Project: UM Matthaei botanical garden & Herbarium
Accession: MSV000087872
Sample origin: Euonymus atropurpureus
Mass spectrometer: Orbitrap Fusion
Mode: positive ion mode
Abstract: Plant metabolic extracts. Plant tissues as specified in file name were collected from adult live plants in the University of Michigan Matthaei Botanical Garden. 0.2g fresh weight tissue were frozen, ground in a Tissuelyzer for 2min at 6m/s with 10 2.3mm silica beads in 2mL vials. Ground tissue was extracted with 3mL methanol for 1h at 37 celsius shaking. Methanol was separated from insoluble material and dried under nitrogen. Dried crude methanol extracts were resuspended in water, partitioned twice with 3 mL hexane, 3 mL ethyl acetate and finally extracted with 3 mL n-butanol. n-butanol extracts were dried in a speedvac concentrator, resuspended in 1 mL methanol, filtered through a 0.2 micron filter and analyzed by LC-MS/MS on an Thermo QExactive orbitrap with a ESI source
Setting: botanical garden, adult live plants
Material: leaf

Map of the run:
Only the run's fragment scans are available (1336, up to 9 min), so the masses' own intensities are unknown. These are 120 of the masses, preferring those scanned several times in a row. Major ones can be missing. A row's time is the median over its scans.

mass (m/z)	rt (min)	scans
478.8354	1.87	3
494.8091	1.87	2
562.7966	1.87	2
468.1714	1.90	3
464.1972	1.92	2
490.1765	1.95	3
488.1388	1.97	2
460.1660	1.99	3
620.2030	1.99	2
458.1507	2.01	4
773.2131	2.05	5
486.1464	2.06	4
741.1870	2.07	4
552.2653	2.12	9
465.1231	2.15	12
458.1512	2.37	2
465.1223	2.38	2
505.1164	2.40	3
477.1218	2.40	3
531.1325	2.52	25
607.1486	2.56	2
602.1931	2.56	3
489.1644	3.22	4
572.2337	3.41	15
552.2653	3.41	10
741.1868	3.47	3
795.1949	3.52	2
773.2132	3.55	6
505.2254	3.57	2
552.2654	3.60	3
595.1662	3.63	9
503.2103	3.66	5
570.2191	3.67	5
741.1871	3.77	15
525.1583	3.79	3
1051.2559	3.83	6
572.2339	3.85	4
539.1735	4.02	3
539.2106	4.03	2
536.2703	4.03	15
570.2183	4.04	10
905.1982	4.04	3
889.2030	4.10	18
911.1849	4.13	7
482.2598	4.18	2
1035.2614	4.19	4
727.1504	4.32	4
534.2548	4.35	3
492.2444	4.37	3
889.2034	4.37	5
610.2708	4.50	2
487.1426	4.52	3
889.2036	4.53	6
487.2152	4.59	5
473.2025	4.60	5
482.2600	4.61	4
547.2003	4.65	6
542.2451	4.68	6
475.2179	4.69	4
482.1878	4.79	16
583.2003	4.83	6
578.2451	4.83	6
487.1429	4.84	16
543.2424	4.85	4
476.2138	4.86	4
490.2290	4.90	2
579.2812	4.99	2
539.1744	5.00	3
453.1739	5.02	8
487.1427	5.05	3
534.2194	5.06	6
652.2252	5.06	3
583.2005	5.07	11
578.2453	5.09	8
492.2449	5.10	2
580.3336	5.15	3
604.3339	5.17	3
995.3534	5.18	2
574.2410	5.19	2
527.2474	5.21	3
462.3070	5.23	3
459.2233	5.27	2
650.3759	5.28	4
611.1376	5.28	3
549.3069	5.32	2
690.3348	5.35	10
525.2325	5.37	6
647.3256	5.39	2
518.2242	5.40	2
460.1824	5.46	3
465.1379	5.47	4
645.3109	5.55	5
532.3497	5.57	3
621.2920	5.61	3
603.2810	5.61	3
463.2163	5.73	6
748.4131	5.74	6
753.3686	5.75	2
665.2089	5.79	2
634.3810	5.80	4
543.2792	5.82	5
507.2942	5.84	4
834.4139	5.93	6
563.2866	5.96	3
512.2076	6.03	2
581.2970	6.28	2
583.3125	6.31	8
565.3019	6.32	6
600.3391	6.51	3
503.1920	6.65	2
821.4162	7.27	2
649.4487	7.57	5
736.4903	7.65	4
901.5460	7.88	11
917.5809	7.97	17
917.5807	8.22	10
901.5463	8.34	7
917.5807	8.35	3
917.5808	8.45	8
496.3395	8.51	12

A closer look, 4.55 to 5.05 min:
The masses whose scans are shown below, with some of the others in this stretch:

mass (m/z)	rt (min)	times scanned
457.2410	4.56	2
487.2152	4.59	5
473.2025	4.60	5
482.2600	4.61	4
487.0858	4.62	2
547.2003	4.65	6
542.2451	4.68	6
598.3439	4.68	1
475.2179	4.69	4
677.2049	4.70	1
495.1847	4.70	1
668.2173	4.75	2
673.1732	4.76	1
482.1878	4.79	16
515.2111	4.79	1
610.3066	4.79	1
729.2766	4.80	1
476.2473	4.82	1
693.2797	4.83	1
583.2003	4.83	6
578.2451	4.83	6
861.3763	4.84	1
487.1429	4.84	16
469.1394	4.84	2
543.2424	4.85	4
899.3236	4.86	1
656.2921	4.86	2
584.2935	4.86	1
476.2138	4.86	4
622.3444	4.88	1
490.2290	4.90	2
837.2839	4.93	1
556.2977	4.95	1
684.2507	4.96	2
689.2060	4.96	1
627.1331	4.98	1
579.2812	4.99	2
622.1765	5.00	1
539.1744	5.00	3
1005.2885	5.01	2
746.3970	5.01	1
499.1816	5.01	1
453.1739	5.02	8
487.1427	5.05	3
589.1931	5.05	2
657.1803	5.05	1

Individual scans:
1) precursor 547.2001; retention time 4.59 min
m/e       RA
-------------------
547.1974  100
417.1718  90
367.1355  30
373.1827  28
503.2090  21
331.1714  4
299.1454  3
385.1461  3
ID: Likely formula C22H36O14 ([M+Na]+, ion C22H36NaO14+). This ion alone may not settle the call. (p = 0.90).
Peak assignments: 331.1714: C14H28NaO7+; 367.1355: C16H24NaO8+ (C6H12O6 lost); 373.1827: C16H30NaO8+ (C6H6O6 lost); 417.1718: C17H30NaO10+ (C5H6O4 lost); 503.2090: C21H36NaO12+ (CO2 lost); 547.1974: C22H36NaO14+ precursor

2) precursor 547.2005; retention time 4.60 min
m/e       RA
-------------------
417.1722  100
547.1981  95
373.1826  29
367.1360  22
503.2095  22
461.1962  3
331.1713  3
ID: Likely formula C22H36O14 ([M+Na]+, ion C22H36NaO14+). This ion alone may not settle the call. (p = 0.90).
Peak assignments: 367.1360: C16H24NaO8+ (C6H12O6 lost); 373.1826: C16H30NaO8+ (C6H6O6 lost); 417.1722: C17H30NaO10+ (C5H6O4 lost); 503.2095: C21H36NaO12+ (CO2 lost); 547.1981: C22H36NaO14+ precursor

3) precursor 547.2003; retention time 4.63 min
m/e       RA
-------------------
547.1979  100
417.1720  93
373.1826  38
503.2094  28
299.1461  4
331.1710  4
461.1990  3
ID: Likely formula C22H36O14 ([M+Na]+, ion C22H36NaO14+). This ion alone may not settle the call. (p = 0.90).
Peak assignments: 299.1461: C13H24NaO6+; 373.1826: C16H30NaO8+ (C6H6O6 lost); 417.1720: C17H30NaO10+ (C5H6O4 lost); 503.2094: C21H36NaO12+ (CO2 lost); 547.1979: C22H36NaO14+ precursor

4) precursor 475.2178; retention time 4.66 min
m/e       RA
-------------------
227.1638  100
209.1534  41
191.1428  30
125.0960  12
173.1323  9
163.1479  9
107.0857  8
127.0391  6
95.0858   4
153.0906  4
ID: Composition C22H35O11+; not identified further. (p = 1.00).
Peak assignments: 95.0858: C7H11+; 107.0857: C8H11+; 125.0960: C8H13O+; 127.0391: C6H7O3+; 153.0906: C9H13O2+; 163.1479: C12H19+; 173.1323: C13H17+; 191.1428: C13H19O+; 209.1534: C13H21O2+; 227.1638: C13H23O3+

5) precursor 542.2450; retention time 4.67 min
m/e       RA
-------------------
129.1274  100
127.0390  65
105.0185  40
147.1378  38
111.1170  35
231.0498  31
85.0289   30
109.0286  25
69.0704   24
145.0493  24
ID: Elutes with scan 1, and the two masses fit one molecule, C22H36O14, as [M+Na]+ there and [M+NH4]+ here. So this ion is probably C22H40NO14+.
Peak assignments: 69.0704: C5H9+; 85.0289: C4H5O2+; 105.0185: C3H5O4+; 109.0286: C6H5O2+; 111.1170: C8H15+; 127.0390: C6H7O3+; 129.1274: C8H17O+; 145.0493: C6H9O4+; 147.1378: C8H19O2+; 231.0498: C9H11O7+

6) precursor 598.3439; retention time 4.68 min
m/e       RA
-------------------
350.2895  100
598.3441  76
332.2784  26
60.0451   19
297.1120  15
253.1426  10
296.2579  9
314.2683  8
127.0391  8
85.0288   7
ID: Likely formula C27H51NO13 ([M+H]+, ion C27H52NO13+). (p = 0.75).
Peak assignments: 60.0451: C2H6NO+; 85.0288: C4H5O2+; 127.0391: C6H7O3+; 253.1426: C14H21O4+; 296.2579: C18H34NO2+; 297.1120: C18H17O4+; 314.2683: C18H36NO3+; 332.2784: C18H38NO4+; 350.2895: C18H40NO5+; 598.3441: C27H52NO13+ precursor

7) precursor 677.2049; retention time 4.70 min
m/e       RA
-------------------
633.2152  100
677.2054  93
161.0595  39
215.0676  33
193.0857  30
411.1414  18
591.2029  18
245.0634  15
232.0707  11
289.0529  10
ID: Likely formula C30H38O16 ([M+Na]+, ion C30H38NaO16+). (p = 0.98).
Peak assignments: 161.0595: C10H9O2+; 193.0857: C11H13O3+; 215.0676: C11H12NaO3+; 232.0707: C11H13NaO4+•; 245.0634: C8H14NaO7+; 289.0529: C9H14NaO9+; 411.1414: C21H24NaO7+; 591.2029: C27H36NaO13+ (C3H2O3 lost); 633.2152: C29H38NaO14+ (CO2 lost); 677.2054: C30H38NaO16+ precursor
Structure candidates for C30H38O16 [M+Na]+, most likely first: COc1cc(C(O)C(CO)Oc2c(OC)cc(C=CCOC3OC(COC(=O)CC(=O)O)C(O)C(O)C3O)cc2OC)ccc1O (in silico) 0.12; none of these 0.88

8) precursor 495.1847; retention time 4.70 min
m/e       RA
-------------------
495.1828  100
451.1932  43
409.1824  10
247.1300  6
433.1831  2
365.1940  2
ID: Likely formula C22H32O11 ([M+Na]+, ion C22H32NaO11+). (p = 0.96).
Peak assignments: 247.1300: C13H20NaO3+; 365.1940: C18H30NaO6+ (C4H2O5 lost); 409.1824: C19H30NaO8+ (C3H2O3 lost); 433.1831: C21H30NaO8+ (CH2O3 lost); 451.1932: C21H32NaO9+ (CO2 lost); 495.1828: C22H32NaO11+ precursor

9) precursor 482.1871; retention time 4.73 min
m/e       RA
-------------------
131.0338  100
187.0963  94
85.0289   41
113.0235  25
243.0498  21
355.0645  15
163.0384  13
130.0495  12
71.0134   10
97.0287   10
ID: Ion formula probably C19H32NO13+. (p = 0.56).
Peak assignments: 71.0134: C3H3O2+; 85.0289: C4H5O2+; 97.0287: C5H5O2+; 113.0235: C5H5O3+; 131.0338: C5H7O4+; 163.0384: C9H7O3+; 187.0963: C9H15O4+; 243.0498: C10H11O7+

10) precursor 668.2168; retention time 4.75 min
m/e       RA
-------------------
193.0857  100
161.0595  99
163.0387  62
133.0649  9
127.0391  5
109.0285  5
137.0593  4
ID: Ion formula probably C30H38NO16+. (p = 0.51).
Peak assignments: 109.0285: C6H5O2+; 127.0391: C6H7O3+; 133.0649: C9H9O+; 137.0593: C8H9O2+; 161.0595: C10H9O2+; 163.0387: C9H7O3+; 193.0857: C11H13O3+

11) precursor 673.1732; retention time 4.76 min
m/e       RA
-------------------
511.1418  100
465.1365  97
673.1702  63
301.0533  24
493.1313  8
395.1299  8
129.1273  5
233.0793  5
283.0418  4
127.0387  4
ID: Formula candidates: C30H34NaO16+, score 0.71. If right, neutral C30H34O16, [M+Na]+. Assuming C30H34NaO16+: fragment formulas: 511.1418 C21H28NaO13+, 493.1313 C21H26NaO12+, 465.1365 C20H26NaO11+, 395.1299 C17H24NaO9+, 301.0533 C10H14NaO9+, 283.0418 C10H12NaO8+, 233.0793 C11H14NaO4+, 129.1273 C8H17O+.

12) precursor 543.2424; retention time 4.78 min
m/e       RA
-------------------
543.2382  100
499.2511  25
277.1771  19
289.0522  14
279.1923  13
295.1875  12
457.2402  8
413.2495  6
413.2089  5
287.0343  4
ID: Formula candidates: C24H40NaO12+, score 0.08. Precursor loses CO2 to 499.2511.

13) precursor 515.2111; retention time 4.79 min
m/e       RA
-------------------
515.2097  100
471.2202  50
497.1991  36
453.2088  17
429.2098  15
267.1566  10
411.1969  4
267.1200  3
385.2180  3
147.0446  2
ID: Likely formula C22H36O12 ([M+Na]+, ion C22H36NaO12+). (p = 0.89).
Peak assignments: 267.1200: C12H20NaO5+; 267.1566: C13H24NaO4+; 429.2098: C19H34NaO9+ (C3H2O3 lost); 453.2088: C21H34NaO9+ (CH2O3 lost); 471.2202: C21H36NaO10+ (CO2 lost); 497.1991: C22H34NaO11+ (H2O lost); 515.2097: C22H36NaO12+ precursor

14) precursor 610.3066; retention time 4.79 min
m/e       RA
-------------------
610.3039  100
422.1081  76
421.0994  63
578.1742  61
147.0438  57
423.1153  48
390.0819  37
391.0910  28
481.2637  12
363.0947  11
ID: Composition C27H48NO14+; not identified further. A better scan would help confirm this.

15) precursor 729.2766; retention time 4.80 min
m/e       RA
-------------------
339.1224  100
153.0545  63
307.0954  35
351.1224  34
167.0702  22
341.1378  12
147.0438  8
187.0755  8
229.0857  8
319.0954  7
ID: Composition C37H45O15+; not identified further. (p = 0.92).
Peak assignments: 147.0438: C9H7O2+; 153.0545: C8H9O3+; 167.0702: C9H11O3+; 187.0755: C12H11O2+; 229.0857: C14H13O3+; 307.0954: C19H15O4+; 319.0954: C20H15O4+; 339.1224: C20H19O5+; 341.1378: C20H21O5+; 351.1224: C21H19O5+

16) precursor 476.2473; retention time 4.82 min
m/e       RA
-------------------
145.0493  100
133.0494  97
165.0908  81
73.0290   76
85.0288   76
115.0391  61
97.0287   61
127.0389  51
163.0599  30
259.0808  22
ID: Likely formula C22H34O10 ([M+NH4]+, ion C22H38NO10+). (p = 0.97).
Peak assignments: 73.0290: C3H5O2+; 85.0288: C4H5O2+; 97.0287: C5H5O2+; 115.0391: C5H7O3+; 127.0389: C6H7O3+; 133.0494: C5H9O4+; 145.0493: C6H9O4+; 163.0599: C6H11O5+; 165.0908: C10H13O2+; 259.0808: C11H15O7+

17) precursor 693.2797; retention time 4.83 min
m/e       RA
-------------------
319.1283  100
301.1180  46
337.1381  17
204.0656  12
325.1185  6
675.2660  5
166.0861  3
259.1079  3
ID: Likely formula C35H40N4O11 ([M+H]+, ion C35H41N4O11+). (p = 0.74). Class: Tetrapyrroles and derivatives.
Peak assignments: 204.0656: C11H10NO3+; 301.1180: C16H17N2O4+; 319.1283: C16H19N2O5+; 325.1185: C18H17N2O4+; 337.1381: C16H21N2O6+; 675.2660: C35H39N4O10+ (H2O lost)
Structure candidates for C35H40N4O11 [M+H]+, most likely first: COC(=O)C1C(=O)c2c([nH]c(Cc3[nH]c(C=O)c(C)c3CCO)c2C)C1c1[nH]c(C=C2NC(=O)C(C(O)CO)=C2CO)c(C)c1CCC(=O)O (in silico) 0.11; none of these 0.89

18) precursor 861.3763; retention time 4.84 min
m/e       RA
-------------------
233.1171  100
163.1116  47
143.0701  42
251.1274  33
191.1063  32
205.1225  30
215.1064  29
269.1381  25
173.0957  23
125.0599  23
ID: Ion formula probably C40H61O20+. (p = 0.71).
Peak assignments: 125.0599: C7H9O2+; 143.0701: C7H11O3+; 163.1116: C11H15O+; 173.0957: C12H13O+; 191.1063: C12H15O2+; 205.1225: C13H17O2+; 215.1064: C14H15O2+; 233.1171: C14H17O3+; 251.1274: C14H19O4+; 269.1381: C14H21O5+
Structure candidates for C20H30O10 [2M+H]+, most likely first: CC(C=CC(=O)O)=CC=CCC(OC1OC(CO)C(O)C(O)C1O)C(C)CC(=O)O 0.16; none of these 0.84

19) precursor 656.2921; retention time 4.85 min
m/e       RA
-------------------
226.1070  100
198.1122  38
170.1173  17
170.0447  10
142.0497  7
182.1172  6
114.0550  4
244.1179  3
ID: Ion formula probably C31H46NO14+. This ion alone may not settle the call. (p = 0.82).
Peak assignments: 142.0497: C6H8NO3+; 170.0447: C7H8NO4+; 170.1173: C9H16NO2+; 182.1172: C10H16NO2+; 198.1122: C10H16NO3+; 226.1070: C11H16NO4+

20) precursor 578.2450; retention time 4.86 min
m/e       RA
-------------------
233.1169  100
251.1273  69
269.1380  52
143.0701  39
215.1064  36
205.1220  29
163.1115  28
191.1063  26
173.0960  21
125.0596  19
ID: Likely formula C25H36O14 ([M+NH4]+, ion C25H40NO14+). (p = 0.80).
Peak assignments: 125.0596: C7H9O2+; 143.0701: C7H11O3+; 163.1115: C11H15O+; 173.0960: C12H13O+; 191.1063: C12H15O2+; 205.1220: C13H17O2+; 215.1064: C14H15O2+; 233.1169: C14H17O3+; 251.1273: C14H19O4+; 269.1380: C14H21O5+

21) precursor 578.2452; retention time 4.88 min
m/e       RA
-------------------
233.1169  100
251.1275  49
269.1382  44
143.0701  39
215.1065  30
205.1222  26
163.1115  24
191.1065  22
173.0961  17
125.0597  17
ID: Likely formula C25H36O14 ([M+NH4]+, ion C25H40NO14+). (p = 0.80).
Peak assignments: 125.0597: C7H9O2+; 143.0701: C7H11O3+; 163.1115: C11H15O+; 173.0961: C12H13O+; 191.1065: C12H15O2+; 205.1222: C13H17O2+; 215.1065: C14H15O2+; 233.1169: C14H17O3+; 251.1275: C14H19O4+; 269.1382: C14H21O5+

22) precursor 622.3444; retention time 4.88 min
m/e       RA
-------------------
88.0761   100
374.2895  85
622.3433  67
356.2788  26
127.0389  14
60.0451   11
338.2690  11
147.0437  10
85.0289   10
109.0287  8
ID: Formula candidates: C29H52NO13+, score 0.82. If right, neutral C29H51NO13, [M+H]+. Assuming C29H52NO13+: peaks explained: 374.2895 C20H40NO5+, 356.2788 C20H38NO4+, 338.2690 C20H36NO3+, 147.0437 C9H7O2+, 127.0389 C6H7O3+, 109.0287 C6H5O2+, 88.0761 C4H10NO+, 85.0289 C4H5O2+, 60.0451 C2H6NO+.

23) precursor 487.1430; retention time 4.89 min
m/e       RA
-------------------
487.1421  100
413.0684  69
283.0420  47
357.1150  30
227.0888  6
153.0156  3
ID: Formula candidates: C19H28NaO13+, score 0.31.

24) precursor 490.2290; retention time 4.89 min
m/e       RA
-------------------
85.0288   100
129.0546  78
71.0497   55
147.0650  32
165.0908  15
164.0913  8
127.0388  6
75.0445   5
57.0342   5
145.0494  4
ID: [M+NH4]+ of C22H32O11; a weak lead is Eugenol rutinoside, C=CCc1ccc(OC2OC(COC3OC(C)C(O)C(O)C3O)C(O)C(O)C2O)c(OC)c1 or something close to it. (p = 0.52).
Peak assignments: 57.0342: C3H5O+; 71.0497: C4H7O+; 75.0445: C3H7O2+; 85.0288: C4H5O2+; 127.0388: C6H7O3+; 129.0546: C6H9O3+; 147.0650: C6H11O4+; 164.0913: C6H14NO4+; 165.0908: C10H13O2+
Structure candidates for C22H32O11 [M+NH4]+, most likely first: Eugenol rutinoside, C=CCc1ccc(OC2OC(COC3OC(C)C(O)C(O)C3O)C(O)C(O)C2O)c(OC)c1 0.35; none of these 0.65

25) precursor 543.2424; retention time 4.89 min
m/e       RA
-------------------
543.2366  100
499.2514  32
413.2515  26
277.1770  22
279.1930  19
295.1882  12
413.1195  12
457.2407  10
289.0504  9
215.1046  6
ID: Precursor loses CO2 to 499.2514, C3H2O3 to 457.2407.

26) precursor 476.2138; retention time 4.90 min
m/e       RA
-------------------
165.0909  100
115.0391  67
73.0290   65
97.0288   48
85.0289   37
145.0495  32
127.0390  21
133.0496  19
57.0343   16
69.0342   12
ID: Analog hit: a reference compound | CC(C)=CCc1cc(OC2OC(COC3OCC(O)(CO)C3O)C(O)C(O)C2O)ccc1O | [M+NH4]+ | delta -14.0157 | -CH2. Formula C21H30O11, [M+NH4]+. The formula is firmer than the structure.
Peak assignments: 57.0343: C3H5O+; 69.0342: C4H5O+; 73.0290: C3H5O2+; 85.0289: C4H5O2+; 97.0288: C5H5O2+; 115.0391: C5H7O3+; 127.0390: C6H7O3+; 133.0496: C5H9O4+; 145.0495: C6H9O4+; 165.0909: C10H13O2+

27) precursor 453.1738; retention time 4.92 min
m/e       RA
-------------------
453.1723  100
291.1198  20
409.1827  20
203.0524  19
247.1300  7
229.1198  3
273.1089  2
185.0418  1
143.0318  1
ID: Composition C20H30NaO10+; not identified further. (p = 0.99).
Peak assignments: 185.0418: C6H10NaO5+; 203.0524: C6H12NaO6+; 229.1198: C13H18NaO2+; 247.1300: C13H20NaO3+; 273.1089: C14H18NaO4+ (C6H12O6 lost); 291.1198: C14H20NaO5+ (C6H10O5 lost); 409.1827: C19H30NaO8+ (CO2 lost); 453.1723: C20H30NaO10+ precursor

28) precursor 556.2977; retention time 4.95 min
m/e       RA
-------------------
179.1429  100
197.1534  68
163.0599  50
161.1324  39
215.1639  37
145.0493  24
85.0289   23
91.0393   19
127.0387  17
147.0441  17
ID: Likely formula C24H42O13 ([M+NH4]+, ion C24H46NO13+). (p = 0.95). Class: Fatty Acyls.
Peak assignments: 85.0289: C4H5O2+; 91.0393: C3H7O3+; 127.0387: C6H7O3+; 145.0493: C6H9O4+; 147.0441: C9H7O2+; 161.1324: C12H17+; 163.0599: C6H11O5+; 179.1429: C12H19O+; 197.1534: C12H21O2+; 215.1639: C12H23O3+

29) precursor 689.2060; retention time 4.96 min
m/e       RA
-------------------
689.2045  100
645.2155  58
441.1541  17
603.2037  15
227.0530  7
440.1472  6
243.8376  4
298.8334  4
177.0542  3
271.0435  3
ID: Likely formula C31H38O16 ([M+Na]+, ion C31H38NaO16+). (p = 0.98). Class: Lignan glycosides.
Peak assignments: 177.0542: C10H9O3+; 227.0530: C8H12NaO6+; 271.0435: C9H12NaO8+; 440.1472: C24H24O8+•; 603.2037: C28H36NaO13+ (C3H2O3 lost); 645.2155: C30H38NaO14+ (CO2 lost); 689.2045: C31H38NaO16+ precursor

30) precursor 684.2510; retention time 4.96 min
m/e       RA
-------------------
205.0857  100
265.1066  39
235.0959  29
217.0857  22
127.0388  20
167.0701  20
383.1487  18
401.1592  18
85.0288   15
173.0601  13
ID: Appears at about the same time as scan 29, and together they fit one molecule, C31H38O16, as [M+Na]+ there and [M+NH4]+ here. So this ion is probably C31H42NO16+.
Peak assignments: 85.0288: C4H5O2+; 127.0388: C6H7O3+; 167.0701: C9H11O3+; 173.0601: C11H9O2+; 205.0857: C12H13O3+; 217.0857: C13H13O3+; 235.0959: C13H15O4+; 265.1066: C14H17O5+; 383.1487: C22H23O6+; 401.1592: C22H25O7+
Structure candidates for C31H38O16 [M+NH4]+, most likely first: COc1cc(C2OCC3C(c4cc(OC)c(OC5OC(COC(=O)CC(=O)O)C(O)C(O)C5O)c(OC)c4)OCC23)cc(OC)c1O (in silico) 0.22; none of these 0.78

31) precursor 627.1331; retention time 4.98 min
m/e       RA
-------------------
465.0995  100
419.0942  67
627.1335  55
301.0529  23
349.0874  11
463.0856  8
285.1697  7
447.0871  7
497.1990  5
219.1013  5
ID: Ion formula probably C30H27O15+. A better scan would help confirm this. (p = 0.78).
Peak assignments: 219.1013: C13H15O3+; 349.0874: C24H13O3+; 447.0871: C28H15O6+; 463.0856: C21H19O12+ (C9H8O3 lost); 465.0995: C28H17O7+; 627.1335: C30H27O15+ precursor

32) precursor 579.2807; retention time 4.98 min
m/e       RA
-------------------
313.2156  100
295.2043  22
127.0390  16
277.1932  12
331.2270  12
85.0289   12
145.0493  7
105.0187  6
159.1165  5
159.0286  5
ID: Likely formula C30H42O11 ([M+H]+, ion C30H43O11+). (p = 0.89). Class: Steroids and steroid derivatives.
Peak assignments: 85.0289: C4H5O2+; 105.0187: C3H5O4+; 127.0390: C6H7O3+; 145.0493: C6H9O4+; 159.0286: C6H7O5+; 159.1165: C12H15+; 313.2156: C21H29O2+; 331.2270: C21H31O3+

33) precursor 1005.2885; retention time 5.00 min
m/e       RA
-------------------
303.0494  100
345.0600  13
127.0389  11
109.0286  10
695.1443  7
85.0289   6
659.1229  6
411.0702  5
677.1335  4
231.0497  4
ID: Ion formula probably C46H53O25+. (p = 0.63).
Peak assignments: 85.0289: C4H5O2+; 109.0286: C6H5O2+; 127.0389: C6H7O3+; 303.0494: C15H11O7+; 345.0600: C17H13O8+; 411.0702: C21H15O9+; 659.1229: C30H27O17+; 695.1443: C30H31O19+

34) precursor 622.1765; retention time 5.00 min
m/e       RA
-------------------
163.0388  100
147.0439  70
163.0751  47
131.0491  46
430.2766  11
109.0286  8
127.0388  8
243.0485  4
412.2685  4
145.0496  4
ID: Ion formula probably C28H32NO15+. (p = 0.83).
Peak assignments: 109.0286: C6H5O2+; 127.0388: C6H7O3+; 131.0491: C9H7O+; 147.0439: C9H7O2+; 163.0388: C9H7O3+; 163.0751: C10H11O2+

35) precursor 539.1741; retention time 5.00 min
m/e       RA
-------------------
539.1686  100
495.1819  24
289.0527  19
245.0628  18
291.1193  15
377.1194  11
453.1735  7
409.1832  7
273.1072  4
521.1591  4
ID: Precursor loses C3H2O3 to 453.1735.

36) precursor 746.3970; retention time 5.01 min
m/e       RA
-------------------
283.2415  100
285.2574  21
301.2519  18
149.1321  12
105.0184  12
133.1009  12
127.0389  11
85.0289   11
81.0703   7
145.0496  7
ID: Likely formula C36H56O15 ([M+NH4]+, ion C36H60NO15+). (p = 0.97). Class: Steroids and steroid derivatives.
Peak assignments: 81.0703: C6H9+; 85.0289: C4H5O2+; 105.0184: C3H5O4+; 127.0389: C6H7O3+; 133.1009: C10H13+; 145.0496: C6H9O4+; 149.1321: C11H17+; 283.2415: C21H31+; 285.2574: C21H33+; 301.2519: C21H33O+

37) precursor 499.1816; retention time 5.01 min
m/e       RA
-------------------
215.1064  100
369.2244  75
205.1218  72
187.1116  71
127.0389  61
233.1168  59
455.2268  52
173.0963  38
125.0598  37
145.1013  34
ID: Ion formula probably C23H31O12+. (p = 0.87).
Peak assignments: 125.0598: C7H9O2+; 127.0389: C6H7O3+; 145.1013: C11H13+; 173.0963: C12H13O+; 187.1116: C13H15O+; 205.1218: C13H17O2+; 215.1064: C14H15O2+; 233.1168: C14H17O3+

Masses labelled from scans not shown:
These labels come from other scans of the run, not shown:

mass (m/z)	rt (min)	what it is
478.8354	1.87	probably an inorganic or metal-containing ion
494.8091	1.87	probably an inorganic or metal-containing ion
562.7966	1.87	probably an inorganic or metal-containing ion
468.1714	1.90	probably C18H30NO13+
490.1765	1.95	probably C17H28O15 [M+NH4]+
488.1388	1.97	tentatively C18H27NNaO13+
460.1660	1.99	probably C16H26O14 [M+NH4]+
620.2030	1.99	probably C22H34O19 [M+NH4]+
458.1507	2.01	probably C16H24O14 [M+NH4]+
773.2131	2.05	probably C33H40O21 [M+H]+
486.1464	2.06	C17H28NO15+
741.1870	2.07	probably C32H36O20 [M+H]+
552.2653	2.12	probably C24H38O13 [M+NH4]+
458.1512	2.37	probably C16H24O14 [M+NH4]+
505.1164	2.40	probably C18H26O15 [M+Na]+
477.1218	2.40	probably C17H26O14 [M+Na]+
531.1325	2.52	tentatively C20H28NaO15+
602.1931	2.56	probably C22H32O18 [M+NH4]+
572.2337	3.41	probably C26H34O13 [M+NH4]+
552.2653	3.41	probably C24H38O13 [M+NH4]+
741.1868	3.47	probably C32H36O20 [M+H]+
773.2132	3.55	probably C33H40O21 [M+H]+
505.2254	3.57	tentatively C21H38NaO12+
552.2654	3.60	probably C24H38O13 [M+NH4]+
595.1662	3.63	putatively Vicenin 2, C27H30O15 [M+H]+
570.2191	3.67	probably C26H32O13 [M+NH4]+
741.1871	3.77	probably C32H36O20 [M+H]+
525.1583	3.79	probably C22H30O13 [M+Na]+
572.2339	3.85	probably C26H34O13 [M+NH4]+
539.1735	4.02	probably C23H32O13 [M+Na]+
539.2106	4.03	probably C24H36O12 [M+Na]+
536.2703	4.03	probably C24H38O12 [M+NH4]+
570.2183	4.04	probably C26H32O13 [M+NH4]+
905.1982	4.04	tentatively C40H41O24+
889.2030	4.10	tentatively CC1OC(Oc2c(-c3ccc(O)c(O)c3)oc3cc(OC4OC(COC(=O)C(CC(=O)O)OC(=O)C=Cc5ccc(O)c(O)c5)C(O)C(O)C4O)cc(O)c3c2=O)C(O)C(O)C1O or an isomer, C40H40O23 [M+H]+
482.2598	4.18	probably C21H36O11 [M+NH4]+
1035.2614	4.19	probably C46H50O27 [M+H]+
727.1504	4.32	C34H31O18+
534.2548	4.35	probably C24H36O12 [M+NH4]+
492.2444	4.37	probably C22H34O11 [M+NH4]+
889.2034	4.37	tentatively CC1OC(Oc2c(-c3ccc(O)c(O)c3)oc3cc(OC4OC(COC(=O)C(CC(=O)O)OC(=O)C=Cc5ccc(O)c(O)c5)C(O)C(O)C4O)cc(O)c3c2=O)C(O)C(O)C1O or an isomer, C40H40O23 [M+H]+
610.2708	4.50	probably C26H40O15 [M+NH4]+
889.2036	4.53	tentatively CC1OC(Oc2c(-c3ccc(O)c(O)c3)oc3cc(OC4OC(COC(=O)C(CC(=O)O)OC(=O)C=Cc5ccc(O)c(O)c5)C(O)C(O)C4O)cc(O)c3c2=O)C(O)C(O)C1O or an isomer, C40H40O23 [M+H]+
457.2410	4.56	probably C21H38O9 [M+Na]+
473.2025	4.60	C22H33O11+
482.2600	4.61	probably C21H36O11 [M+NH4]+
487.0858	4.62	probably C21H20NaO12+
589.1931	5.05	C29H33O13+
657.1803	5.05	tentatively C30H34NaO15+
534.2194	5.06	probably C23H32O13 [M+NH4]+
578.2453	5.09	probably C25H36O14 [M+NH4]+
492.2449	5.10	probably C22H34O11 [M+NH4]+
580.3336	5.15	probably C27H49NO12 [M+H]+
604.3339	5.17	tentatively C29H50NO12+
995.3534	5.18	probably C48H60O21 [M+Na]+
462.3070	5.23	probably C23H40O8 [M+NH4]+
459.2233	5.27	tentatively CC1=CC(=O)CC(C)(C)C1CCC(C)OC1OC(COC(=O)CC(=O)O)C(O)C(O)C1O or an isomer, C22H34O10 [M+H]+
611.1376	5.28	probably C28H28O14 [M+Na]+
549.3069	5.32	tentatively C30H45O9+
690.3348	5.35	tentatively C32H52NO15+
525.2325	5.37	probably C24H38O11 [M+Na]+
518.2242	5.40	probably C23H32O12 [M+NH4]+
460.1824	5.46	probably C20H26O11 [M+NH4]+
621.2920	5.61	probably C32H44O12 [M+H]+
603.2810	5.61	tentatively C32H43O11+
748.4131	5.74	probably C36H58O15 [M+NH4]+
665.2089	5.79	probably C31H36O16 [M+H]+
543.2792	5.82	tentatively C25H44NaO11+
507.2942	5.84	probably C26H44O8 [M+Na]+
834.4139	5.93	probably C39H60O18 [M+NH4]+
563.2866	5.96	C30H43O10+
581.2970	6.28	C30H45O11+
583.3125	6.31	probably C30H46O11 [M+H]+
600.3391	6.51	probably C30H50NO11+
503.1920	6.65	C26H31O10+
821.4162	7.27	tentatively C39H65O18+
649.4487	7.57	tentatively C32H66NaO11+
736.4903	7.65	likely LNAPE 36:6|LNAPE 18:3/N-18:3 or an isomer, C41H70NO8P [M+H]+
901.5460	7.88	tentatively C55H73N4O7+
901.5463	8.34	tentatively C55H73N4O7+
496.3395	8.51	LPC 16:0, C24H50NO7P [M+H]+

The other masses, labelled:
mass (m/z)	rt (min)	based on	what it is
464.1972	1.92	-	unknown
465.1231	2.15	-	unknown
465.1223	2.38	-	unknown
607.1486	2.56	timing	probably [M+Na]+ of the molecule that gives 602.1931 (C22H32O18)
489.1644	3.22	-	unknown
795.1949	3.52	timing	probably [M+Na]+ of the molecule that gives 773.2132 (C33H40O21)
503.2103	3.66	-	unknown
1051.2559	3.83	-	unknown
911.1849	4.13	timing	probably [M+Na]+ of the molecule that gives 889.2030 (C40H40O23)
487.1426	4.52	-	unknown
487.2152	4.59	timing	probably [M+Na]+ of the molecule that gives 482.2600 (C21H36O11)
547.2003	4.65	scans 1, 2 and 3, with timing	probably [M+Na]+ of the molecule that gives 542.2451 (C22H36O14)
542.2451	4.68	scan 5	probably C22H36O14 [M+NH4]+
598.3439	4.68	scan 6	probably C27H51NO13 [M+H]+
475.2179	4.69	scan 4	C22H35O11+
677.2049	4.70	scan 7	probably C30H38O16 [M+Na]+
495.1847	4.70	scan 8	probably C22H32O11 [M+Na]+
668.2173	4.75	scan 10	tentatively C30H38NO16+
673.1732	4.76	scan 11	unknown
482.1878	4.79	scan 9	tentatively C19H32NO13+
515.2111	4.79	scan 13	probably C22H36O12 [M+Na]+
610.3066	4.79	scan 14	probably C27H48NO14+
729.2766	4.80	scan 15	C37H45O15+
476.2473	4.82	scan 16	probably C22H34O10 [M+NH4]+
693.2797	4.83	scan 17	probably C35H40N4O11 [M+H]+
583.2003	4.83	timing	probably [M+Na]+ of the molecule that gives 578.2451 (C25H36O14)
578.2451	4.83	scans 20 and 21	probably C25H36O14 [M+NH4]+
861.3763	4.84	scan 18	tentatively C40H61O20+
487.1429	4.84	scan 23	unknown
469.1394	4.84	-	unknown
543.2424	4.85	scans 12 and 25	unknown
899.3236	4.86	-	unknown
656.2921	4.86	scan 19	tentatively C31H46NO14+
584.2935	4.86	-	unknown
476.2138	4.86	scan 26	probably C21H30O11 [M+NH4]+
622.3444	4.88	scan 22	unknown
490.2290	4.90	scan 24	tentatively Eugenol rutinoside or an isomer, C22H32O11 [M+NH4]+
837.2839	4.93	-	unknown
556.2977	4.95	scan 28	probably C24H42O13 [M+NH4]+
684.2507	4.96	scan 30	probably C31H38O16 [M+NH4]+
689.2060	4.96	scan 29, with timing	probably [M+Na]+ of the molecule that gives 684.2507 (C31H38O16)
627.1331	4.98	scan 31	tentatively C30H27O15+
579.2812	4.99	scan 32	probably C30H42O11 [M+H]+
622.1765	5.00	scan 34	tentatively C28H32NO15+
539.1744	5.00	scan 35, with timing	probably [M+Na]+ of the molecule that gives 534.2194 (C23H32O13)
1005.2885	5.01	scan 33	tentatively C46H53O25+
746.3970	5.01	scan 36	probably C36H56O15 [M+NH4]+
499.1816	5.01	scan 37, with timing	probably [M+H-H2O]+ of the molecule that gives 534.2194 (C23H32O13)
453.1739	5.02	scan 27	C20H30NaO10+
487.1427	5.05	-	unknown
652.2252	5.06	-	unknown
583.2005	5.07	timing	probably [M+Na]+ of the molecule that gives 578.2453 (C25H36O14)
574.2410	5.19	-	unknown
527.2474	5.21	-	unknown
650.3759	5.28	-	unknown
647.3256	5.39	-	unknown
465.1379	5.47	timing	probably [M+Na]+ of the molecule that gives 460.1824 (C20H26O11)
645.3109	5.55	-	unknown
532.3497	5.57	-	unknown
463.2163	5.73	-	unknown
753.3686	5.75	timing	probably [M+Na]+ of the molecule that gives 748.4131 (C36H58O15)
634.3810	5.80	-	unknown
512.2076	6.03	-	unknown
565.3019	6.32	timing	probably [M+H-H2O]+ of the molecule that gives 583.3125 (C30H46O11)
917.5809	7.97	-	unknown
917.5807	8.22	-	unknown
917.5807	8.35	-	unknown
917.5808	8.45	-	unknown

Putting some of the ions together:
- At 2.56 min, 2 masses probably come from one molecule, C22H32O18: 602.1931 [M+NH4]+ and 607.1486 [M+Na]+.
- At 3.55 min, 2 masses probably come from one molecule, C33H40O21: 773.2132 [M+H]+ and 795.1949 [M+Na]+.
- At 4.10 min, 2 masses probably come from one molecule, tentatively CC1OC(Oc2c(-c3ccc(O)c(O)c3)oc3cc(OC4OC(COC(=O)C(CC(=O)O)OC(=O)C=Cc5ccc(O)c(O)c5)C(O)C(O)C4O)cc(O)c3c2=O)C(O)C(O)C1O or an isomer (C40H40O23): 889.2030 [M+H]+ and 911.1849 [M+Na]+.
- At 4.61 min, 2 masses probably come from one molecule, C21H36O11: 482.2600 [M+NH4]+ and 487.2152 [M+Na]+.
- At 4.68 min, 2 masses probably come from one molecule, C22H36O14: 542.2451 [M+NH4]+ and 547.2003 [M+Na]+.
- At 4.83 min, 2 masses probably come from one molecule, C25H36O14: 578.2451 [M+NH4]+ and 583.2003 [M+Na]+.
- At 4.96 min, 2 masses probably come from one molecule, C31H38O16: 684.2507 [M+NH4]+ and 689.2060 [M+Na]+.
- At 5.06 min, 3 masses probably come from one molecule, C23H32O13: 534.2194 [M+NH4]+, 539.1744 [M+Na]+ and 499.1816 [M+H-H2O]+.
- At 5.09 min, 2 masses probably come from one molecule, C25H36O14: 578.2453 [M+NH4]+ and 583.2005 [M+Na]+.
- At 5.46 min, 2 masses probably come from one molecule, C20H26O11: 460.1824 [M+NH4]+ and 465.1379 [M+Na]+.
- At 5.74 min, 2 masses probably come from one molecule, C36H58O15: 748.4131 [M+NH4]+ and 753.3686 [M+Na]+.
- At 6.31 min, 2 masses probably come from one molecule, C30H46O11: 583.3125 [M+H]+ and 565.3019 [M+H-H2O]+.